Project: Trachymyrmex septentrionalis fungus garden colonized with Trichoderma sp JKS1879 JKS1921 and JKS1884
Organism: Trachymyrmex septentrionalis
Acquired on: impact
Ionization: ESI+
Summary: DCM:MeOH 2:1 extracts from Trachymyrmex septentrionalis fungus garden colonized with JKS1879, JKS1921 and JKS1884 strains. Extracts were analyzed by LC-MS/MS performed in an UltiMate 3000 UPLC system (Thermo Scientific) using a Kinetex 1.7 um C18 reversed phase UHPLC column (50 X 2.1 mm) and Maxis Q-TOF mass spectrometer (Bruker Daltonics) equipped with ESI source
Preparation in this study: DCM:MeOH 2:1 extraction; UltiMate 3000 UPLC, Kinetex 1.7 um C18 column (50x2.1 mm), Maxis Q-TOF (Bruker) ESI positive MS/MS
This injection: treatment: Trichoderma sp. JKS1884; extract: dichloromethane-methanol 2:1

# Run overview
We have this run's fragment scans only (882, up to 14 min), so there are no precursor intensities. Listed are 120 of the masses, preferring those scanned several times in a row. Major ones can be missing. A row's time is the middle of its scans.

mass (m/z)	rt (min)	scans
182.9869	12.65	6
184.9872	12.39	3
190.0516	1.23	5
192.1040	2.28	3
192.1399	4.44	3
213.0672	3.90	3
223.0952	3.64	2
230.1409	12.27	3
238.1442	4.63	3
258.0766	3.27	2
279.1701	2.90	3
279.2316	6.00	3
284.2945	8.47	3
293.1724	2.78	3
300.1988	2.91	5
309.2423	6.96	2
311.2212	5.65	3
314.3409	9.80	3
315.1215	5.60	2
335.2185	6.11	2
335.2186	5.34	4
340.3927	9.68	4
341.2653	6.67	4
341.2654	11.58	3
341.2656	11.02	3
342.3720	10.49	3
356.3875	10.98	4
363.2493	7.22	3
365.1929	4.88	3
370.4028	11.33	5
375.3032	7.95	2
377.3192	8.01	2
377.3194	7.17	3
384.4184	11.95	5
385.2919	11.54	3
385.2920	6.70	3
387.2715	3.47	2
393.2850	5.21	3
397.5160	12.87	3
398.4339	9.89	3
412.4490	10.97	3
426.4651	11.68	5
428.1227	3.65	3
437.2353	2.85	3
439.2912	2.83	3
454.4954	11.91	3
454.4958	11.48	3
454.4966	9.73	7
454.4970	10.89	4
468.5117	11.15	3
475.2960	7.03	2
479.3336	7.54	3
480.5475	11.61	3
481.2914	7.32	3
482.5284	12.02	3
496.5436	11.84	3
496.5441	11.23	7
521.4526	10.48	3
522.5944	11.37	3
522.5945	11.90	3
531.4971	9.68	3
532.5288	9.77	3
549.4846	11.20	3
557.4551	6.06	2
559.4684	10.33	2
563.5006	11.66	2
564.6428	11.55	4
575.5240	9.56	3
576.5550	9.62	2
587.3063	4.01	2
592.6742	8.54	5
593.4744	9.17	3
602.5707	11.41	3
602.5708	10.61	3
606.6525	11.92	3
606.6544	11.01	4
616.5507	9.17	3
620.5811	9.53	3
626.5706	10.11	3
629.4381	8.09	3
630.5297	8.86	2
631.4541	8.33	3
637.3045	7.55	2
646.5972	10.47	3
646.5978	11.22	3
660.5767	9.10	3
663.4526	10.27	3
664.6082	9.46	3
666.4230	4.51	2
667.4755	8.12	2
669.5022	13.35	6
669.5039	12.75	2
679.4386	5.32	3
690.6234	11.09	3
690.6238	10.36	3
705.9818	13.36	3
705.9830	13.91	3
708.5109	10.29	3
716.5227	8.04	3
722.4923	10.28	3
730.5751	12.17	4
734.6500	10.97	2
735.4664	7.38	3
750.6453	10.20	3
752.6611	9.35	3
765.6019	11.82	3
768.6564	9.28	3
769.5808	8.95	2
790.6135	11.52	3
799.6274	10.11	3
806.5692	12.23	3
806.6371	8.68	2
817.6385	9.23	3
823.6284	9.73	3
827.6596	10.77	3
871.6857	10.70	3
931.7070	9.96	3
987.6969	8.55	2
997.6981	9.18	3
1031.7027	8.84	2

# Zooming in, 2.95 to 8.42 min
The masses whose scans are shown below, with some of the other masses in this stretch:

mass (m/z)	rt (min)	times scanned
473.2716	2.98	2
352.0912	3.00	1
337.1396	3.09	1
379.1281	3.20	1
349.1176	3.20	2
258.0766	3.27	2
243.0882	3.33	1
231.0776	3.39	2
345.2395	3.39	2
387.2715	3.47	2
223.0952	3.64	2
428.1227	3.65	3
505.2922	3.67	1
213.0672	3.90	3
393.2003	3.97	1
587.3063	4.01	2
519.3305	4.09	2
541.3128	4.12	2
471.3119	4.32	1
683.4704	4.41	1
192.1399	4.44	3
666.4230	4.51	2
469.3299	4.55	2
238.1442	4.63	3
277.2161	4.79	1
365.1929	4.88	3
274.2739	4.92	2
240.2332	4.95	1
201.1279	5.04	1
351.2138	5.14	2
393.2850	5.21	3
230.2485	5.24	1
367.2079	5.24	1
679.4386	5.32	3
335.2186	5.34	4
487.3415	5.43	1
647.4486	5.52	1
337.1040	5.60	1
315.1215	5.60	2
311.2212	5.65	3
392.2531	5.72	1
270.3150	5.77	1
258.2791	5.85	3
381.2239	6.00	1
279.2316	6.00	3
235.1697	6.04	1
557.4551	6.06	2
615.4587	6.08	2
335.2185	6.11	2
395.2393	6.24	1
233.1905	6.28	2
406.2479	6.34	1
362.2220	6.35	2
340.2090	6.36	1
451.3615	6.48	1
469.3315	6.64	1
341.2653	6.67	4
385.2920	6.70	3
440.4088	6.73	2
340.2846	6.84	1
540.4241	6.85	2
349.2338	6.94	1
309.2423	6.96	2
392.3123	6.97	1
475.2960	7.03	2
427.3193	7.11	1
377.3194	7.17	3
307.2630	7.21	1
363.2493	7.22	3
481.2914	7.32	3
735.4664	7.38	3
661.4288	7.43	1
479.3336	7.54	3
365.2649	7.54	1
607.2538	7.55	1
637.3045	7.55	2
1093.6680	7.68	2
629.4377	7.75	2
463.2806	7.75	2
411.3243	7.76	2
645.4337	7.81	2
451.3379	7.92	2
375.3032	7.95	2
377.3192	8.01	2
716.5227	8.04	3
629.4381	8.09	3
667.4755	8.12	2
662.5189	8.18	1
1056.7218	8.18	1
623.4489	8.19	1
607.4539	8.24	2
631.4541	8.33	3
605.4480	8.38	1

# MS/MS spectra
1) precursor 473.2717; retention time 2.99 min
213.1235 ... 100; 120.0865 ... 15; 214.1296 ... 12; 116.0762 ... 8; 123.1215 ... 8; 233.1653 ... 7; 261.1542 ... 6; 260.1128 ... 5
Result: Ion C25H37N4O5+, likely [M+H]+ of C25H36N4O5; structure open. Class: Polypeptides.
Ranked candidates for C25H36N4O5 [M+H]+:
- Ile-Phe-Pro-Pro, CCC(C)C(N)C(=O)NC(Cc1ccccc1)C(=O)N1CCCC1C(=O)N1CCCC1C(=O)O 0.11
- CCC(C)C(NC(=O)C(N)Cc1ccccc1)C(=O)N1CCCC1C(=O)N1CCCC1C(=O)O (in silico) 0.11
- CC(C)CC(NC(=O)C(N)Cc1ccccc1)C(=O)N1CCCC1C(=O)N1CCCC1C(=O)O (in silico) 0.09
- not listed 0.69
Assigned peaks:
- 233.1653 C14H21N2O+
- 213.1235 C10H17N2O3+

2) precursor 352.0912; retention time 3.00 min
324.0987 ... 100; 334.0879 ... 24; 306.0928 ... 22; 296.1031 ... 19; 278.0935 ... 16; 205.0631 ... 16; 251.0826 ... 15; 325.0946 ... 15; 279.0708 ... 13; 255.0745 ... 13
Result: Ion C18H14N3O5+, likely [M+H]+ of C18H13N3O5; structure open.
Assigned peaks:
- 324.0987 C17H14N3O4+ (loss of CO)
- 296.1031 C16H14N3O3+ (loss of C2O2)
- 278.0935 C16H12N3O2+ (loss of C2H2O3)
- 251.0826 C15H11N2O2+
- 205.0631 C10H9N2O3+

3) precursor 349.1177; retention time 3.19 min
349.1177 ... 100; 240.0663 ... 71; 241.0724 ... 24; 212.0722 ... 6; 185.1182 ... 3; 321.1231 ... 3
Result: Ion C20H17N2O4+, likely [M+H]+ of C20H16N2O4; structure open.
Assigned peaks:
- 349.1177 C20H17N2O4+ precursor
- 321.1231 C19H17N2O3+ (loss of CO)
- 240.0663 C14H10NO3+
- 212.0722 C13H10NO2+

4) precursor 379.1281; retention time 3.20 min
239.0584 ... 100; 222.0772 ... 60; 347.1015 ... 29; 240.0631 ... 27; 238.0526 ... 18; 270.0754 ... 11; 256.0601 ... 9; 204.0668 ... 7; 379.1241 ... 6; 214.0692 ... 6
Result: Likely metal adduct ion.

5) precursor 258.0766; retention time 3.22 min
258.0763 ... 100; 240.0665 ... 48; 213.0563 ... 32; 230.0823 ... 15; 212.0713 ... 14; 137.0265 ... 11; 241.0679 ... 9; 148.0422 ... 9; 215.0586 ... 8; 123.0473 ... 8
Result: Ion C14H12NO4+, likely [M+H]+ of C14H11NO4; structure open.
Ranked candidates for C14H11NO4 [M+H]+:
- Clitocybin A, O=C1c2cc(O)cc(O)c2CN1c1ccc(O)cc1 0.15
- not listed 0.85
Assigned peaks:
- 258.0763 C14H12NO4+ precursor
- 240.0665 C14H10NO3+ (loss of H2O)
- 230.0823 C13H12NO3+ (loss of CO)
- 213.0563 C13H9O3+ (loss of CH3NO)
- 212.0713 C13H10NO2+ (loss of CH2O2)

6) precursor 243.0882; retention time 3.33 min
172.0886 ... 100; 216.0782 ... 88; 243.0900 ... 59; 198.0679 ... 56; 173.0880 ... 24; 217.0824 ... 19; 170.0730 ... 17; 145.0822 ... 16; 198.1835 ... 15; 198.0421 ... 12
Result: Likely lumichrome, Cc1cc2nc3[nH]c(=O)[nH]c(=O)c3nc2cc1C (C12H10N4O2, [M+H]+). Class: Pteridines and derivatives.
Ranked candidates for C12H10N4O2 [M+H]+:
- lumichrome, Cc1cc2nc3[nH]c(=O)[nH]c(=O)c3nc2cc1C 0.84
- not listed 0.16
Assigned peaks:
- 243.0900 C12H11N4O2+ precursor
- 216.0782 C11H10N3O2+ (loss of HCN)
- 198.0679 C11H8N3O+ (loss of CH3NO)
- 198.0421 C11H6N2O2+•
- 172.0886 C10H10N3+ (loss of C2HNO2)
- 170.0730 C10H8N3+ (loss of C2H3NO2)

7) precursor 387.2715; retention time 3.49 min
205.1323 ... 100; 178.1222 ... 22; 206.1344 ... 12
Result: Ion formula C20H36N4NaO2+; adduct and structure open.
Assigned peaks:
- 205.1323 C10H18N2NaO+

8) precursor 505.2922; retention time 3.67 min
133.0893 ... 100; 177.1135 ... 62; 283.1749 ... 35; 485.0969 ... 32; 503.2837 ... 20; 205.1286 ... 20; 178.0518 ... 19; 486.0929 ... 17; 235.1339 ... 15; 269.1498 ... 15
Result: Unassigned.

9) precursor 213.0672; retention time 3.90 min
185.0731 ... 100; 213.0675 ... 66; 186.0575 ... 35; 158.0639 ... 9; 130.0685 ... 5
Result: Level 2: 2-Amino-3H-phenoxazin-3-one | C12H8N2O2 | [M+H]+ | Nc1cc2nc3ccccc3oc-2cc1=O. (Organoheterocyclic compounds / Benzoxazines).
Assigned peaks:
- 213.0675 C12H9N2O2+ precursor
- 186.0575 C11H8NO2+ (loss of HCN)
- 185.0731 C11H9N2O+ (loss of CO)

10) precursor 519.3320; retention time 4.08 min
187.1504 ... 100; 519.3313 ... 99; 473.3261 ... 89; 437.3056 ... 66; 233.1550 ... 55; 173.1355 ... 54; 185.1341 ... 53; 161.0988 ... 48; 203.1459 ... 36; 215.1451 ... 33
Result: Ion C30H47O7+, likely [M+H]+ of C30H46O7; structure open.
Assigned peaks:
- 519.3313 C30H47O7+ precursor
- 473.3261 C29H45O5+ (loss of CH2O2)
- 437.3056 C29H41O3+
- 233.1550 C15H21O2+
- 215.1451 C15H19O+
- 187.1504 C14H19+
- 185.1341 C14H17+

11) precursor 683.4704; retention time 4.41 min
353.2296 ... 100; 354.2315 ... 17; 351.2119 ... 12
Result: Ion formula probably C36H68NaO10+.

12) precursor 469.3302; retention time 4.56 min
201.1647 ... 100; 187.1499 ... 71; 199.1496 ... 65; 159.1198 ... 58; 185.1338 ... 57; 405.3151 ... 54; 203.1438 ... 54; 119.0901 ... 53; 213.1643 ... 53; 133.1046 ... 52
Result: Ion formula C30H45O4+; adduct and structure open. Class: Prenol lipids.
Assigned peaks:
- 405.3151 C29H41O+ (loss of CH2O2 + H2O)
- 213.1643 C16H21+
- 203.1438 C14H19O+
- 201.1647 C15H21+
- 199.1496 C15H19+
- 187.1499 C14H19+
- 185.1338 C14H17+

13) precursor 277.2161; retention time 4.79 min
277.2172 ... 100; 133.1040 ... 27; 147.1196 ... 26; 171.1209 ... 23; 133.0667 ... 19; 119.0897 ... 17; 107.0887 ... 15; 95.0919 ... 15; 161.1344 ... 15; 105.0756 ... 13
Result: Ion formula probably C18H29O2+. Much of the strong signal is not assigned to this ion.

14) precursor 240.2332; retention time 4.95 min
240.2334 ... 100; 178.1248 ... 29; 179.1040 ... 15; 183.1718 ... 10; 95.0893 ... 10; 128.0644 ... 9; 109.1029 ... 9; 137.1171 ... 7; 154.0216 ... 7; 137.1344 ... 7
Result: Low-mass fragments fit 137.1344 C10H17+, 109.1029 C8H13+.

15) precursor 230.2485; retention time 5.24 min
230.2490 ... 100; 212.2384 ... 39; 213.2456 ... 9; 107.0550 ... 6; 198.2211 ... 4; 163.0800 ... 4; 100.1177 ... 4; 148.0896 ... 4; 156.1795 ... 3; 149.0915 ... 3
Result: Ion C14H32NO+, likely [M+H]+ of C14H31NO; structure open.
Assigned peaks:
- 230.2490 C14H32NO+ precursor
- 212.2384 C14H30N+ (loss of H2O)

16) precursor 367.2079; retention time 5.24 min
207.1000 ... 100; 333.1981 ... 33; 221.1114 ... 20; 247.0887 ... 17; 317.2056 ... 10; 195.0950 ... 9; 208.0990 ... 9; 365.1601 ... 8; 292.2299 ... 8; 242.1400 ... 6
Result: Ion C18H32NaO6+, likely [M+Na]+ of C18H32O6; structure open. A better scan would help confirm this.
Assigned peaks:
- 207.1000 C10H16NaO3+

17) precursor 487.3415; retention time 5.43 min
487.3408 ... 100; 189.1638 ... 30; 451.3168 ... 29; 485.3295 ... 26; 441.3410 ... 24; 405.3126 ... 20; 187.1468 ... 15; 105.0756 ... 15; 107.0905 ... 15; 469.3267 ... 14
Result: Ion formula C30H47O5+; adduct and structure open.

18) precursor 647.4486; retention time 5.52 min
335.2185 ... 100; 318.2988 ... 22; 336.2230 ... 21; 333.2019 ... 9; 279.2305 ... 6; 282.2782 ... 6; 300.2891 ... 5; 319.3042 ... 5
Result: Ion formula probably C36H64NaO8+.
Assigned peaks:
- 335.2185 C18H32NaO4+
- 279.2305 C16H32NaO2+

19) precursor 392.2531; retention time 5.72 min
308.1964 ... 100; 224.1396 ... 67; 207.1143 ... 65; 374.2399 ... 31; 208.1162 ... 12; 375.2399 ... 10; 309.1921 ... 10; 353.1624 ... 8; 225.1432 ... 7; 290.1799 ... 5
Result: Ion C21H34N3O4+, likely [M+H]+ of C21H33N3O4; structure open. Class: Benzene and substituted derivatives. A better scan would help confirm this.
Ranked candidates for C21H33N3O4 [M+H]+:
- CC(C)(C)C(=O)Nc1cc(NC(=O)C(C)(C)C)c(O)c(NC(=O)C(C)(C)C)c1 (in silico) 0.04
- CC(C)CC(=O)Nc1cc(NC(=O)CC(C)C)c(O)c(NC(=O)CC(C)C)c1 (in silico) 0.03
- CCCCC(=O)Nc1cc(NC(=O)CCCC)c(O)c(NC(=O)CCCC)c1 (in silico) 0.03
- not listed 0.90
Assigned peaks:
- 308.1964 C16H26N3O3+ (loss of C5H8O)
- 224.1396 C11H18N3O2+
- 207.1143 C11H15N2O2+

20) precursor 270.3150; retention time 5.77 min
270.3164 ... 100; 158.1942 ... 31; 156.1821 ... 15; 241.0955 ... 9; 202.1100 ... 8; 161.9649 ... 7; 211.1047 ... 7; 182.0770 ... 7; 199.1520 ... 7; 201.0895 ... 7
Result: Ion formula probably C18H40N+.

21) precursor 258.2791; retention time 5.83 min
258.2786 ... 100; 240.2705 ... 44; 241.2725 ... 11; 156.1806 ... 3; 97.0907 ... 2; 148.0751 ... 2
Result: Ion formula C16H36NO+; adduct and structure open.
Ranked candidates for C16H35NO [M+H]+:
- 14-(dimethylamino)tetradecan-2-ol, CC(O)CCCCCCCCCCCCN(C)C 0.11
- 1-(tridecylamino)propan-2-ol, CCCCCCCCCCCCCNCC(C)O 0.06
- 1-aminohexadecan-2-ol, CCCCCCCCCCCCCCC(O)CN 0.05
- not listed 0.78
Assigned peaks:
- 258.2786 C16H36NO+ precursor
- 240.2705 C16H34N+ (loss of H2O)

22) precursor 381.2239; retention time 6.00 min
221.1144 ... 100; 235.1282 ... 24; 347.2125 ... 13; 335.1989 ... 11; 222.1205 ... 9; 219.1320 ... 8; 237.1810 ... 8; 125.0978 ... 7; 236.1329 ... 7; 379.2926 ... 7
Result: Low-mass fragments fit 125.0978 C8H13O+.

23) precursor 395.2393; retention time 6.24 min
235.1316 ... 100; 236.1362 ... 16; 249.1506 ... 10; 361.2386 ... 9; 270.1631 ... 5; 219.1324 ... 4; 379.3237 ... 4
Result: Ion formula probably C20H36NaO6+.
Assigned peaks:
- 235.1316 C12H20NaO3+

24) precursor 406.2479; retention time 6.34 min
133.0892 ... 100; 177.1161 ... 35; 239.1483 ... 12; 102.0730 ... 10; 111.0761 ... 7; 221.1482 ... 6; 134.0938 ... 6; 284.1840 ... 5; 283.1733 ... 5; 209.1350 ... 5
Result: Ion formula probably C25H32N3O2+.
Assigned peaks:
- 209.1350 C16H17+
- 177.1161 C11H15NO+•
- 133.0892 C9H11N+•

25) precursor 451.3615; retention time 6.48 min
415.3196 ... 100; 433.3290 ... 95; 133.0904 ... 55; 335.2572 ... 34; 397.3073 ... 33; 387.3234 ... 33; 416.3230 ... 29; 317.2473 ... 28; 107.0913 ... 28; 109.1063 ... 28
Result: Ion formula C24H51O7+; adduct and structure open. A better scan would help confirm this. Much of the strong signal is not assigned to this ion.

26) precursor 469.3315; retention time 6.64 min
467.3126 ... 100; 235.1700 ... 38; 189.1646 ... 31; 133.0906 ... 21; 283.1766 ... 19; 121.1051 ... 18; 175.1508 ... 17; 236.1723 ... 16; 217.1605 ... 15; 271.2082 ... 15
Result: Ion formula probably C30H45O4+.

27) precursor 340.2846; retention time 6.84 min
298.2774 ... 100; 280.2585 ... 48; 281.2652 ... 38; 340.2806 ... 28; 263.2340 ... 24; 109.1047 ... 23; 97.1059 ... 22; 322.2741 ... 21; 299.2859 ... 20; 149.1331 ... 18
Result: Ion formula C20H38NO3+; adduct and structure open. Much of the strong signal is not assigned to this ion.

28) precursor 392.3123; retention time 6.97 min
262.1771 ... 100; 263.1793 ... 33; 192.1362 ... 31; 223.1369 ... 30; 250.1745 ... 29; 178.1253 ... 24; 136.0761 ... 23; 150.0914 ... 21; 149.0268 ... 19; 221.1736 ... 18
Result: Unknown.

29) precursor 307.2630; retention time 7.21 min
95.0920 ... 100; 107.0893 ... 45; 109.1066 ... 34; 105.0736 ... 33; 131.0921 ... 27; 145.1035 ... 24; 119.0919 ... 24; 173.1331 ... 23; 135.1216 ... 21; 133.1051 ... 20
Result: Ion formula probably C20H35O2+. Much of the strong signal is not assigned to this ion.

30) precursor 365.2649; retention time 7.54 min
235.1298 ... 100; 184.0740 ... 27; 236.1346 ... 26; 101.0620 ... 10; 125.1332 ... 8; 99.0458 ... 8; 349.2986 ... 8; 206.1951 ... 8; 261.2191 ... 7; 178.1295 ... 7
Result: Low-mass fragments fit 125.1332 C9H17+, 99.0458 C5H7O2+.

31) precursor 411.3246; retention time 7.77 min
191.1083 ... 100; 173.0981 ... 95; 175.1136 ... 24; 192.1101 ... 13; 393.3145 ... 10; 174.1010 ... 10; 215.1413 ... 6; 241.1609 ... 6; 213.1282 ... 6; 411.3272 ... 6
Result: Ion formula C28H43O2+; adduct and structure open. Class: Steroids and steroid derivatives.
Assigned peaks:
- 411.3272 C28H43O2+ precursor
- 393.3145 C28H41O+ (loss of H2O)
- 241.1609 C17H21O+
- 213.1282 C15H17O+
- 191.1083 C12H15O2+
- 175.1136 C12H15O+
- 173.0981 C12H13O+

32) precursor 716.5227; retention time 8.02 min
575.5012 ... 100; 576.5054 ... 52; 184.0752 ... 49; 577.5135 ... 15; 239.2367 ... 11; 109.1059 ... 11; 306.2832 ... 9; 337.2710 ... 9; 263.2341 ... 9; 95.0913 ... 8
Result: Ion formula C39H75NO8P+; adduct and structure open. Class: Glycerophospholipids.
Assigned peaks:
- 306.2832 C20H36NO+
- 239.2367 C16H31O+
- 184.0752 C5H15NO4P+

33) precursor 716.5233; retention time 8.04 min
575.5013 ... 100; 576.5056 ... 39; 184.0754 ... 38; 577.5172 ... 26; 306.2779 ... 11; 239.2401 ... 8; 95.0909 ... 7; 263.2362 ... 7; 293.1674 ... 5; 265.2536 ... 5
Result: Ion formula C39H75NO8P+; adduct and structure open. Class: Glycerophospholipids.
Assigned peaks:
- 265.2536 C18H33O+
- 239.2401 C16H31O+

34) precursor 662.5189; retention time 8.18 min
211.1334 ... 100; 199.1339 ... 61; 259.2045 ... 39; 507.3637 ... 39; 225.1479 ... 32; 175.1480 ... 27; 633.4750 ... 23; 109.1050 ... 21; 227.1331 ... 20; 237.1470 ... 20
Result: Ion formula probably C36H72NO9+. This ion alone may not settle the call.

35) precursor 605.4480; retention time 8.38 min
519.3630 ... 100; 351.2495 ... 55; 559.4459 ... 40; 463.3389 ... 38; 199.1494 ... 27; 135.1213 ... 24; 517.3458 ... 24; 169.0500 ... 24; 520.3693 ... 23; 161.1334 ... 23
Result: Precursor loses CH2O2 to 559.4459. Low-mass fragments fit 161.1334 C12H17+.

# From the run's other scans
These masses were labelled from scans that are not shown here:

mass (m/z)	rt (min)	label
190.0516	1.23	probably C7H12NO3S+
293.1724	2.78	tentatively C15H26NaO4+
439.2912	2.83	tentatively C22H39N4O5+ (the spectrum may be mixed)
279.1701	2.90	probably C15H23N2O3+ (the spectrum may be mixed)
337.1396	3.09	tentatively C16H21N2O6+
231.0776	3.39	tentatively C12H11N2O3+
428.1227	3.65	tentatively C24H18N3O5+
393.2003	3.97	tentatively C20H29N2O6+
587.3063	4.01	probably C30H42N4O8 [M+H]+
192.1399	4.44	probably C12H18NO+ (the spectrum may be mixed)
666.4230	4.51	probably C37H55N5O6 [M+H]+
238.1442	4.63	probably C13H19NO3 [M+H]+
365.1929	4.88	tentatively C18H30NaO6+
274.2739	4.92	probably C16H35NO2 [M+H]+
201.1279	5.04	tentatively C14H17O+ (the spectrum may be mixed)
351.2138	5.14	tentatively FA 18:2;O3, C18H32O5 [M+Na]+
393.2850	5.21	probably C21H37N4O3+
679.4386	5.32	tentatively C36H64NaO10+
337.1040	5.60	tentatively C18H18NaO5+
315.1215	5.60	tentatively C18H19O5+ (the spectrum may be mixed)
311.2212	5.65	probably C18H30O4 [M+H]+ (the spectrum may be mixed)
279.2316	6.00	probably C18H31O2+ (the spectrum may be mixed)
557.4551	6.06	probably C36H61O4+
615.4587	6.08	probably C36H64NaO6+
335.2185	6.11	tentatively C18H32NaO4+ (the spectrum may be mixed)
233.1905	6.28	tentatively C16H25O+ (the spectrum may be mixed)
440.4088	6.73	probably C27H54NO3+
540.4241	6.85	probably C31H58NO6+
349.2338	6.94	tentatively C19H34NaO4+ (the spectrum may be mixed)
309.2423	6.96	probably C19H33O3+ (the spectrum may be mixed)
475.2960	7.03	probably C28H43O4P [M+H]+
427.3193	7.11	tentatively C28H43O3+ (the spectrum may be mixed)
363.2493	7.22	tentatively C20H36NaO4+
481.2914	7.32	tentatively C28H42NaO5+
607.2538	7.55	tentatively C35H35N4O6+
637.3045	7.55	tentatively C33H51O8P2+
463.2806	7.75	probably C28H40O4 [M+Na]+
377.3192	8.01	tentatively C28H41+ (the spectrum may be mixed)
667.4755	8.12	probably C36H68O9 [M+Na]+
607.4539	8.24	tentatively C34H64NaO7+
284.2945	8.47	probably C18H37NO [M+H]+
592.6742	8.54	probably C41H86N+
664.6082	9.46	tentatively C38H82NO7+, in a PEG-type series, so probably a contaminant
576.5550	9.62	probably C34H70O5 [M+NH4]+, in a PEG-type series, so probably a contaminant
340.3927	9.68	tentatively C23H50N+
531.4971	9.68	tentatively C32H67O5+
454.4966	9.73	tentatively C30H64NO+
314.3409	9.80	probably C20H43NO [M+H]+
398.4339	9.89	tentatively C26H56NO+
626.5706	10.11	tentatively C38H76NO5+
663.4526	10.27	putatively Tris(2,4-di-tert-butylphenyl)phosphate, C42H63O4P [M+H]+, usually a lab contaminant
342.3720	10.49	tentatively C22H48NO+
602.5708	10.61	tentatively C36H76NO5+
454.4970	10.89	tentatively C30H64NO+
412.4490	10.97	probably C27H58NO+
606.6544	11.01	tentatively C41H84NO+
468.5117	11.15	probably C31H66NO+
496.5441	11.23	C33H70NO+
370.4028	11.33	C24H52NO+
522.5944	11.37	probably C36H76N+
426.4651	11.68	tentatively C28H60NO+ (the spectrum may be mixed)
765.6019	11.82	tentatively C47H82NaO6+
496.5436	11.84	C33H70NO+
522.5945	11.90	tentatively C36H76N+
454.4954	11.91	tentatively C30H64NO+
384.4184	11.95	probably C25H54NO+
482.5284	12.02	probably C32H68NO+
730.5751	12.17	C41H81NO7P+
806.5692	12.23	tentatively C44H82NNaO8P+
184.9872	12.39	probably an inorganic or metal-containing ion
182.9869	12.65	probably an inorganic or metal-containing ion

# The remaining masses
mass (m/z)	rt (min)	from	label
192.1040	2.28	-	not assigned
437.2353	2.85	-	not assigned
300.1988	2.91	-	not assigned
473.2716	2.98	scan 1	probably C25H36N4O5 [M+H]+
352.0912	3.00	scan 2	probably C18H13N3O5 [M+H]+
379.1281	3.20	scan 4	probably a metal adduct ion
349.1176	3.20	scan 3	probably C20H16N2O4 [M+H]+
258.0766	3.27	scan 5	probably C14H11NO4 [M+H]+
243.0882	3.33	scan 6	likely lumichrome, C12H10N4O2 [M+H]+
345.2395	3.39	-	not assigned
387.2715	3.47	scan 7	C20H36N4NaO2+
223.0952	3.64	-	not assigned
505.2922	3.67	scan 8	not assigned
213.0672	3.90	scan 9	putatively 2-Amino-3H-phenoxazin-3-one, C12H8N2O2 [M+H]+
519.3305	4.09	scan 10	probably C30H46O7 [M+H]+
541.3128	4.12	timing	probably [M+Na]+ of the molecule that gives 519.3305 (C30H46O7)
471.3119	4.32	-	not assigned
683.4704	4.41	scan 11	tentatively C36H68NaO10+
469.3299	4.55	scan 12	C30H45O4+
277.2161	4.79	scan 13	tentatively C18H29O2+ (the spectrum may be mixed)
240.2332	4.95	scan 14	not assigned
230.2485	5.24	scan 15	probably C14H31NO [M+H]+
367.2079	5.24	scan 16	probably C18H32O6 [M+Na]+
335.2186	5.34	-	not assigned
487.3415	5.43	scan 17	probably C30H47O5+
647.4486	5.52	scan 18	tentatively C36H64NaO8+
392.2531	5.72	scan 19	probably C21H33N3O4 [M+H]+
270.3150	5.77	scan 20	tentatively C18H40N+
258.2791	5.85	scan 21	C16H36NO+
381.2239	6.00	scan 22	not assigned
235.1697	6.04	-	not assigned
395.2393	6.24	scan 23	tentatively C20H36NaO6+
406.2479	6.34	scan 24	tentatively C25H32N3O2+
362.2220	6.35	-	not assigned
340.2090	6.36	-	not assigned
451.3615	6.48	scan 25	probably C24H51O7+ (the spectrum may be mixed)
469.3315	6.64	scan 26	tentatively C30H45O4+
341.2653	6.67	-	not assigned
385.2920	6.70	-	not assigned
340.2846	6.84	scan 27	probably C20H38NO3+ (the spectrum may be mixed)
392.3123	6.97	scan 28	not assigned
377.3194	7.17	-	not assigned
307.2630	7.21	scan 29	tentatively C20H35O2+ (the spectrum may be mixed)
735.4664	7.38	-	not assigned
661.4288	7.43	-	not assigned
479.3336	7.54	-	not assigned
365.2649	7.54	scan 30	not assigned
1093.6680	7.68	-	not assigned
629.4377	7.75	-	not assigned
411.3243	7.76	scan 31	C28H43O2+
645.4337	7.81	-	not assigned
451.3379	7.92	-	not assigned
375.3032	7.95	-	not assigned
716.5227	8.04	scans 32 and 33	C39H75NO8P+
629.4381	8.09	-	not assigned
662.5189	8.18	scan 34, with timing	probably [M+NH4]+ of the molecule that gives 667.4755 (C36H68O9)
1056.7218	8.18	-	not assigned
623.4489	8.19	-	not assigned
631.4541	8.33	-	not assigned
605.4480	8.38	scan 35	not assigned
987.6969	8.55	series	likely a PEG-type polymer or detergent, one of a series with steps of C2H4O
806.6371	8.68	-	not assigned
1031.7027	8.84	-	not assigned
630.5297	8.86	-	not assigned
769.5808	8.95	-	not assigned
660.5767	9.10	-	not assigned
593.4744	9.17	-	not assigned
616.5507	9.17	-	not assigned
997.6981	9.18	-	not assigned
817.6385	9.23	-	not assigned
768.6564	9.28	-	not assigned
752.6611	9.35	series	likely a PEG-type polymer or detergent, one of a series with steps of C2H4O
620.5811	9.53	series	likely a PEG-type polymer or detergent, one of a series with steps of C2H4O
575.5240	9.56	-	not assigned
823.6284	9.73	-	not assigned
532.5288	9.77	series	likely a PEG-type polymer or detergent, one of a series with steps of C2H4O
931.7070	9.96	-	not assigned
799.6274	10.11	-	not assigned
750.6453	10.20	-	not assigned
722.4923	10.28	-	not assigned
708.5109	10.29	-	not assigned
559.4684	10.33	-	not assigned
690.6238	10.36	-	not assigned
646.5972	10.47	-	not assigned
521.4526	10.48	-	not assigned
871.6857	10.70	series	likely a PEG-type polymer or detergent, one of a series with steps of C2H4O
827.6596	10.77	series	likely a PEG-type polymer or detergent, one of a series with steps of C2H4O
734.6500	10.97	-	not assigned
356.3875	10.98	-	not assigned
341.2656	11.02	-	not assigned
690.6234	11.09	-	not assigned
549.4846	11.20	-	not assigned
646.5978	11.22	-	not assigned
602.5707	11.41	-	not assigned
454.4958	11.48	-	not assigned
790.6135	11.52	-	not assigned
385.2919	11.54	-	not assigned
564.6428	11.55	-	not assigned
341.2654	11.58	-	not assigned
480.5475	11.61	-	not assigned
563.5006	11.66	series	likely a PEG-type polymer or detergent, one of a series with steps of C2H4O
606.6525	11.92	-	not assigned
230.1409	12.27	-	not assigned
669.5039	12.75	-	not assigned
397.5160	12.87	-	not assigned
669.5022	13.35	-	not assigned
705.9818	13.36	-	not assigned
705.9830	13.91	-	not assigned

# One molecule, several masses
- At 4.09 min, 2 masses probably come from one molecule, C30H46O7: 519.3305 [M+H]+ and 541.3128 [M+Na]+.
- At 8.12 min, 2 masses probably come from one molecule, C36H68O9: 667.4755 [M+Na]+ and 662.5189 [M+NH4]+.